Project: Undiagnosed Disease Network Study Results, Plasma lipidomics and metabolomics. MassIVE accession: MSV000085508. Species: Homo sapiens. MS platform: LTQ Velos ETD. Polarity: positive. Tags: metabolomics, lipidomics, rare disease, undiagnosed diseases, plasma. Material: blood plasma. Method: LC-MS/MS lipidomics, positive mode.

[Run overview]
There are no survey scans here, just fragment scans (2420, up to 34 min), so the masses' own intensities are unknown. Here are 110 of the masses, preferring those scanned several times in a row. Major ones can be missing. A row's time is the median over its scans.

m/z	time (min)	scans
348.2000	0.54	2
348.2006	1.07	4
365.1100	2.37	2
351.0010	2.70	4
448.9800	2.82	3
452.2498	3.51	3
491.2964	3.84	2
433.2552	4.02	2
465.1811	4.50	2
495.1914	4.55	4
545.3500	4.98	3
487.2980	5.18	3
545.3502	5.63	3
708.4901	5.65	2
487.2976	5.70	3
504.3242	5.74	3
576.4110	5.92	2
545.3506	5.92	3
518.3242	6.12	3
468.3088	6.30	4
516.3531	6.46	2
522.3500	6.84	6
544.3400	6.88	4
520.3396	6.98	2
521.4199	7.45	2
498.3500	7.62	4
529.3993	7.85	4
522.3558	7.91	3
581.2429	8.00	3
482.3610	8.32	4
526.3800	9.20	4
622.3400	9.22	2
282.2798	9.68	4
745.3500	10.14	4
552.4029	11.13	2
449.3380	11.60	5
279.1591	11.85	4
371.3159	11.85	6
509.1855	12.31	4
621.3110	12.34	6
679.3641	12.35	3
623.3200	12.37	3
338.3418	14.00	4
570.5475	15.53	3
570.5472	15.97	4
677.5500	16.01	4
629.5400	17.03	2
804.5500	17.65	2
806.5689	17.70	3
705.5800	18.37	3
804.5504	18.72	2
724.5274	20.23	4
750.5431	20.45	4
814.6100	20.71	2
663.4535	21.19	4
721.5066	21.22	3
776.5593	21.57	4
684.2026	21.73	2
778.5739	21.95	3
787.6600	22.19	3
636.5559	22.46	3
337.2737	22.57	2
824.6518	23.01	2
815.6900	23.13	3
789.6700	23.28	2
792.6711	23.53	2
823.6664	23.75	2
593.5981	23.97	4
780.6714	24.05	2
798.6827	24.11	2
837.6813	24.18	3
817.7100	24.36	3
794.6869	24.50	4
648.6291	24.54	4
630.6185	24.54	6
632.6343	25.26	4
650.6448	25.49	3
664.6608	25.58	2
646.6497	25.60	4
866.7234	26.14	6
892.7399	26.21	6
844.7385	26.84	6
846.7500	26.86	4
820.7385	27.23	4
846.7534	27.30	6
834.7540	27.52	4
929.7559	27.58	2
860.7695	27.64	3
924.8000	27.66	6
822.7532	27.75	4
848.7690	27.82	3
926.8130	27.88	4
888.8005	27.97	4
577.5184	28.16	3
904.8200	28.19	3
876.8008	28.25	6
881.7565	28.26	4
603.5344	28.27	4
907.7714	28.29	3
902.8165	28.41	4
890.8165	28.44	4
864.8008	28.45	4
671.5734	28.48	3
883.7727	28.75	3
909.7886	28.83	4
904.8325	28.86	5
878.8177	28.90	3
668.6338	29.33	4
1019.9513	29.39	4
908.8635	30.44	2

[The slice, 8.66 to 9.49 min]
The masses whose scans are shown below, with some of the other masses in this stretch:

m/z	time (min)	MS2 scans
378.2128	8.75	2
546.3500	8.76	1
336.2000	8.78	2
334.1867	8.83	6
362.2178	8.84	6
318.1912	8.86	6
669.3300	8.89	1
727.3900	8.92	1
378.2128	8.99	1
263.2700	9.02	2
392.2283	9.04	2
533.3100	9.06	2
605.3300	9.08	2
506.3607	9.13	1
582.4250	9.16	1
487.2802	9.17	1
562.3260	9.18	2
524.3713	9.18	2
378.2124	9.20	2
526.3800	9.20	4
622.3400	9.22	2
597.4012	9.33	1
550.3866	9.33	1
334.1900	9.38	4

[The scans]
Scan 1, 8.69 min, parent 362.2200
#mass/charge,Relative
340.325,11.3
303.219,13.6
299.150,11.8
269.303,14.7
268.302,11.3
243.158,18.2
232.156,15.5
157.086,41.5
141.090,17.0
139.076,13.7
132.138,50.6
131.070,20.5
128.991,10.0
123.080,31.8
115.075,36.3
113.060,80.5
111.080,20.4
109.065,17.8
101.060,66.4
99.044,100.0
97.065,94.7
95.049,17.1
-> By mass alone: 157.086 C8H13O3+, 132.138 C7H18NO+, 113.060 C6H9O2+, 109.065 C7H9O+.

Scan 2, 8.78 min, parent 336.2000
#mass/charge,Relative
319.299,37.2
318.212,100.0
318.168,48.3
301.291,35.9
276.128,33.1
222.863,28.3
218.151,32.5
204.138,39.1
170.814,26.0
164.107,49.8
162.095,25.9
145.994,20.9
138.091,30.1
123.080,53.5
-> By mass alone: 164.107 C10H14NO+, 138.091 C8H12NO+.

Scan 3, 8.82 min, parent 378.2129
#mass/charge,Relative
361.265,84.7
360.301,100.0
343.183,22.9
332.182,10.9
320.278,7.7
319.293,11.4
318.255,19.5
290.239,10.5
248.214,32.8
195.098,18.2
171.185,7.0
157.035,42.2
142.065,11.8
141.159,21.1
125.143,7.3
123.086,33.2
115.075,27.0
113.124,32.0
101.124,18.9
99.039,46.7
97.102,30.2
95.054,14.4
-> By mass alone: 171.185 C10H23N2+, 142.065 C10H8N+.

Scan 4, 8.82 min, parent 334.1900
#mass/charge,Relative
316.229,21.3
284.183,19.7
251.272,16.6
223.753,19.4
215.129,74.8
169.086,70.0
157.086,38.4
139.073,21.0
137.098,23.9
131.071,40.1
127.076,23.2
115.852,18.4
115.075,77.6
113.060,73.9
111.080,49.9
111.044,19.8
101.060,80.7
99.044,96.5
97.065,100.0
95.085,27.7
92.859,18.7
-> By mass alone: 131.071 C6H11O3+, 127.076 C7H11O2+, 101.060 C5H9O2+, 95.085 C7H11+.

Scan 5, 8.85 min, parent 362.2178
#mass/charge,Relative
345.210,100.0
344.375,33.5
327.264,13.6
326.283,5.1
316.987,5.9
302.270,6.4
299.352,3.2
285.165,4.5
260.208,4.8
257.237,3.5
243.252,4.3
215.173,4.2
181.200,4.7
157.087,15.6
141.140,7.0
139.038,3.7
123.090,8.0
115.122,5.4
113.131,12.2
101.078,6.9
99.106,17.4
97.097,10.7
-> Composition C17H32NO7+; not identified further. This scan alone may not settle the call.

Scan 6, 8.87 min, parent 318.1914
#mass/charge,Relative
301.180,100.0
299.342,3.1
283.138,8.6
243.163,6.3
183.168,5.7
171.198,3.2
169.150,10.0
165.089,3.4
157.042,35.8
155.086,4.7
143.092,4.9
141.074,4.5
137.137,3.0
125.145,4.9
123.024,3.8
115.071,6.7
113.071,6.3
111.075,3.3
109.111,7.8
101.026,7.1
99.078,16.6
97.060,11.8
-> Composition C15H28NO6+; not identified further. This scan alone may not settle the call. Much of the strong signal is not assigned to this ion.

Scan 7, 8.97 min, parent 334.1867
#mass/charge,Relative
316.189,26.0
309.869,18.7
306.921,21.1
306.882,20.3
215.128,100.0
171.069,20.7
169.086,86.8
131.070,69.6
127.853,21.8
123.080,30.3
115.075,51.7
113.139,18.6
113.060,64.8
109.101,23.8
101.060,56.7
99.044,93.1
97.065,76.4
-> Best ion formula, uncertain: C15H28NO7+. The call may need more than this one scan. (p = 0.78).
Peak formulas, by exact mass:
  215.128 C11H19O4+
  169.086 C9H13O3+
  131.070 C6H11O3+
  123.080 C8H11O+
  115.075 C6H11O2+
  113.060 C6H9O2+
  109.101 C8H13+
  101.060 C5H9O2+
  99.044 C5H7O2+
  97.065 C6H9O+

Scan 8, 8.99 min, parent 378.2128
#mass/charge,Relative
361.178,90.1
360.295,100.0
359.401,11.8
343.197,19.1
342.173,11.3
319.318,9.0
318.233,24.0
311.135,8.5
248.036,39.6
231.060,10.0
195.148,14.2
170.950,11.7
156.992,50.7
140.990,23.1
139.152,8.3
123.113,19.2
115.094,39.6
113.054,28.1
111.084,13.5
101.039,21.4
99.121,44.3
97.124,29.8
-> By mass alone: 101.039 C8H5+.

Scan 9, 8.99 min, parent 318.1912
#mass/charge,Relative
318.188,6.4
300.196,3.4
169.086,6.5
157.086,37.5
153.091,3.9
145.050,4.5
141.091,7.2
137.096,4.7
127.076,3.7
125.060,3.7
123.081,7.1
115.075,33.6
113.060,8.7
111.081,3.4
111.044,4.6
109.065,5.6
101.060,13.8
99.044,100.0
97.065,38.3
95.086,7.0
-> C15H28NO6+; most likely C15H24O6 as [M+NH4]+. No structure assigned. (p = 0.87).
Structure candidates for C15H24O6 [M+NH4]+, most likely first:
  CC=COC1C(C2COC(C)(C)O2)OC2OC(C)(C)OC21, p=0.11
  not listed, p=0.89
Peak formulas, by exact mass:
  169.086 C9H13O3+
  157.086 C8H13O3+
  145.050 C6H9O4+
  141.091 C8H13O2+
  137.096 C9H13O+
  123.081 C8H11O+
  115.075 C6H11O2+
  113.060 C6H9O2+
  111.044 C6H7O2+
  109.065 C7H9O+
  101.060 C5H9O2+
  99.044 C5H7O2+
  97.065 C6H9O+
  95.086 C7H11+

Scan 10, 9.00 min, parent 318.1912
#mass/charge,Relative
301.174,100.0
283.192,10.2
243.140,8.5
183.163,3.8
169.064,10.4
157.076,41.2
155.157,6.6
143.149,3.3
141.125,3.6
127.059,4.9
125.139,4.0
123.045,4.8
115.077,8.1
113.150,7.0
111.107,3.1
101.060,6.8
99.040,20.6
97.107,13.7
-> Composition C15H28NO6+; not identified further. This scan alone may not settle the call. Much of the strong signal is not assigned to this ion.

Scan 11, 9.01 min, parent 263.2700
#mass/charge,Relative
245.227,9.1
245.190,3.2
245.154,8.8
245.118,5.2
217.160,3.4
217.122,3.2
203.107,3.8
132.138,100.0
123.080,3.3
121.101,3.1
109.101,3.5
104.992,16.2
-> Best ion formula, uncertain: C14H35N2O2+. (p = 0.74).
Peak formulas, by exact mass:
  132.138 C7H18NO+

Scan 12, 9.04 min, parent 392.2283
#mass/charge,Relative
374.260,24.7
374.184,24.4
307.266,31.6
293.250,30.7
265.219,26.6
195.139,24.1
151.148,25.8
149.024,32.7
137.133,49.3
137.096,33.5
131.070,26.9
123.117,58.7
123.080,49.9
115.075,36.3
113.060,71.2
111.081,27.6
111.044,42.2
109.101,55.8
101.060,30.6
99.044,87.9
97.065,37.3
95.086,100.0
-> Ranked ion formulas (unconfirmed): C18H34NO8+, score 0.73; C19H38NO3S2+, score 0.11. If right, neutral C18H30O8, [M+NH4]+. If C18H34NO8+: assigned ions: 195.139 C12H19O2+, 151.148 C11H19+, 149.024 C8H5O3+, 137.133 C10H17+, 137.096 C9H13O+, 131.070 C6H11O3+, 123.117 C9H15+, 123.080 C8H11O+, 115.075 C6H11O2+, 113.060 C6H9O2+, 111.081 C7H11O+, 111.044 C6H7O2+, 109.101 C8H13+, 101.060 C5H9O2+, 99.044 C5H7O2+, 97.065 C6H9O+, 95.086 C7H11+.

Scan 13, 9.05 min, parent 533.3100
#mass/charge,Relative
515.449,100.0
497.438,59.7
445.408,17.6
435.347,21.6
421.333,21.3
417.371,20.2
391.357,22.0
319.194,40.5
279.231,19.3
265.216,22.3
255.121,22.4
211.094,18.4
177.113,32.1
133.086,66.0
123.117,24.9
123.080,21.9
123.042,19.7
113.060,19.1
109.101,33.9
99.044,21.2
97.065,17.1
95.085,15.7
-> Best ion formula, uncertain: C30H45O8+. This scan alone may not settle the call.

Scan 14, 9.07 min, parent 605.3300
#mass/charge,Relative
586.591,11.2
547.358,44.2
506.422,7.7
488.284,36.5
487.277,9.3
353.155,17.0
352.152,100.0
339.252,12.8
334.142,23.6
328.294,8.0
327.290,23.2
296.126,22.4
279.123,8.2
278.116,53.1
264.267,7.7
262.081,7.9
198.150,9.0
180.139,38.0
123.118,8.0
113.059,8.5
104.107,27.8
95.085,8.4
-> By mass alone: 123.118 C9H15+, 104.107 C5H14NO+, 95.085 C7H11+.

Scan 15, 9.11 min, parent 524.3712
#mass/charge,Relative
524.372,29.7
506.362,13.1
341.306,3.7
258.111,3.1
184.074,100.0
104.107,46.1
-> lysophosphatidylcholine; LPC 18:0; C26H54NO7P; [M+H]+.
Peak formulas, by exact mass:
  524.372 C26H55NO7P+ precursor
  506.362 C26H53NO6P+ (loss of H2O)
  184.074 C5H15NO4P+
  104.107 C5H14NO+

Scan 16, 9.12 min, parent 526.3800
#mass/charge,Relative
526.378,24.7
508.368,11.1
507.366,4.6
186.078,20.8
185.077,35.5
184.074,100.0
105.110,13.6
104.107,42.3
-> Best ion formula, uncertain: C26H55NO7P+. (p = 0.89) Class: Glycerophospholipids. The selected precursor is its M+2 isotope peak.

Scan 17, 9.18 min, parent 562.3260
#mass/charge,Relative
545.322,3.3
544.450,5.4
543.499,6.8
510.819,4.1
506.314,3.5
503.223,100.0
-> Appears at about the same time as scan 15, and the two masses fit one molecule, C26H54NO7P, as [M+H]+ there and [M+K]+ here. That would make the ion C26H54KNO7P+.

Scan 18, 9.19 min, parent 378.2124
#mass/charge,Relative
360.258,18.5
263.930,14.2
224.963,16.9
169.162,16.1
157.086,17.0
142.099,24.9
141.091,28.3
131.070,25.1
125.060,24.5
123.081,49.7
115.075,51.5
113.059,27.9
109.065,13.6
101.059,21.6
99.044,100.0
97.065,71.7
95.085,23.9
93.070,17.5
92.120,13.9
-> Best ion formula, uncertain: C17H32NO8+. The call may need more than this one scan. (p = 0.59).
Peak formulas, by exact mass:
  157.086 C8H13O3+
  141.091 C8H13O2+
  131.070 C6H11O3+
  125.060 C7H9O2+
  123.081 C8H11O+
  115.075 C6H11O2+
  113.059 C6H9O2+
  109.065 C7H9O+
  101.059 C5H9O2+
  99.044 C5H7O2+
  97.065 C6H9O+
  95.085 C7H11+
  93.070 C7H9+

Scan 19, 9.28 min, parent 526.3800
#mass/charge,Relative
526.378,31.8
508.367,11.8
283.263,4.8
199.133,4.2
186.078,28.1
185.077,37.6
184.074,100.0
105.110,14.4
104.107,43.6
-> Best ion formula, uncertain: C26H55NO7P+. The selected precursor is its M+2 isotope peak. (p = 0.81)

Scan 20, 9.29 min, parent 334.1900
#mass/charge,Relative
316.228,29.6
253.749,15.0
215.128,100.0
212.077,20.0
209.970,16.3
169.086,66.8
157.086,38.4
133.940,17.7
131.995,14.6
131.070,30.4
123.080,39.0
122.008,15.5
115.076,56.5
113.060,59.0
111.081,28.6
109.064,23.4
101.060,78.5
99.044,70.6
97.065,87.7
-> By mass alone: 157.086 C8H13O3+, 115.076 C6H11O2+, 113.060 C6H9O2+, 111.081 C7H11O+.

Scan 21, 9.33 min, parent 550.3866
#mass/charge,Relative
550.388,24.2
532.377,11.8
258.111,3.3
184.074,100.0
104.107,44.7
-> Lipid: LPC 20:1 (C28H56NO7P, [M+H]+).
Peak formulas, by exact mass:
  550.388 C28H57NO7P+ precursor
  532.377 C28H55NO6P+ (loss of H2O)
  184.074 C5H15NO4P+
  104.107 C5H14NO+

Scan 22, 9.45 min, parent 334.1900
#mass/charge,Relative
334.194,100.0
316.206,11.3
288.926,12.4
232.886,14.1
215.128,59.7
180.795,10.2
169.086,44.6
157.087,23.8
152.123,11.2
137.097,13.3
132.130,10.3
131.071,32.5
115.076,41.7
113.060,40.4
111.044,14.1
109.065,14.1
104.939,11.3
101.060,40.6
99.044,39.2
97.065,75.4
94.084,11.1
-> By mass alone: 137.097 C9H13O+, 131.071 C6H11O3+, 115.076 C6H11O2+, 111.044 C6H7O2+, 109.065 C7H9O+, 101.060 C5H9O2+.

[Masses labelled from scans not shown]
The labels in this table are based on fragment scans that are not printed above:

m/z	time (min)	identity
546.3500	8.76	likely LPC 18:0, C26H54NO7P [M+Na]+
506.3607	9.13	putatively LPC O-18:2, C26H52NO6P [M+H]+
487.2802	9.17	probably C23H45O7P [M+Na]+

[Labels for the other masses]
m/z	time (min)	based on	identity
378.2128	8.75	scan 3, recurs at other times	no label (perhaps background, or a peak's tail)
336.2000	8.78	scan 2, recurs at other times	no label (perhaps background, or a peak's tail)
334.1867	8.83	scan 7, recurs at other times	tentatively C15H28NO7+ (perhaps background, or a peak's tail)
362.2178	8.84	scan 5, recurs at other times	probably C17H32NO7+ (perhaps background, or a peak's tail)
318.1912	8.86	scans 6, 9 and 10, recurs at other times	probably C15H24O6 [M+NH4]+ (perhaps background, or a peak's tail)
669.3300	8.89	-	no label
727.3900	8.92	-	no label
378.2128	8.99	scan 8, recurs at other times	no label (perhaps background, or a peak's tail)
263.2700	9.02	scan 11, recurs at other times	tentatively C14H35N2O2+ (perhaps background, or a peak's tail)
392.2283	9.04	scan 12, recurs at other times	no label (perhaps background, or a peak's tail)
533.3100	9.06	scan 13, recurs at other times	tentatively C30H45O8+ (perhaps background, or a peak's tail)
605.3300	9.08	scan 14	no label
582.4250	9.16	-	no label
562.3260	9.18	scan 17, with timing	probably [M+K]+ of the molecule that gives 524.3713 (LPC 18:0)
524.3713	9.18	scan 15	LPC 18:0, C26H54NO7P [M+H]+
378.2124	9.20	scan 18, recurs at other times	tentatively C17H32NO8+ (perhaps background, or a peak's tail)
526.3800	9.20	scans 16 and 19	perhaps an isotope peak of C26H55NO7P+
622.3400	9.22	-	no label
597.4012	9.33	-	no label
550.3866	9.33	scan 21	LPC 20:1, C28H56NO7P [M+H]+
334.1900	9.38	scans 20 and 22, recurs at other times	no label (perhaps background, or a peak's tail)

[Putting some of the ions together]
- At 9.18 min, 2 masses probably come from one molecule, LPC 18:0 (C26H54NO7P): 524.3713 [M+H]+ and 562.3260 [M+K]+.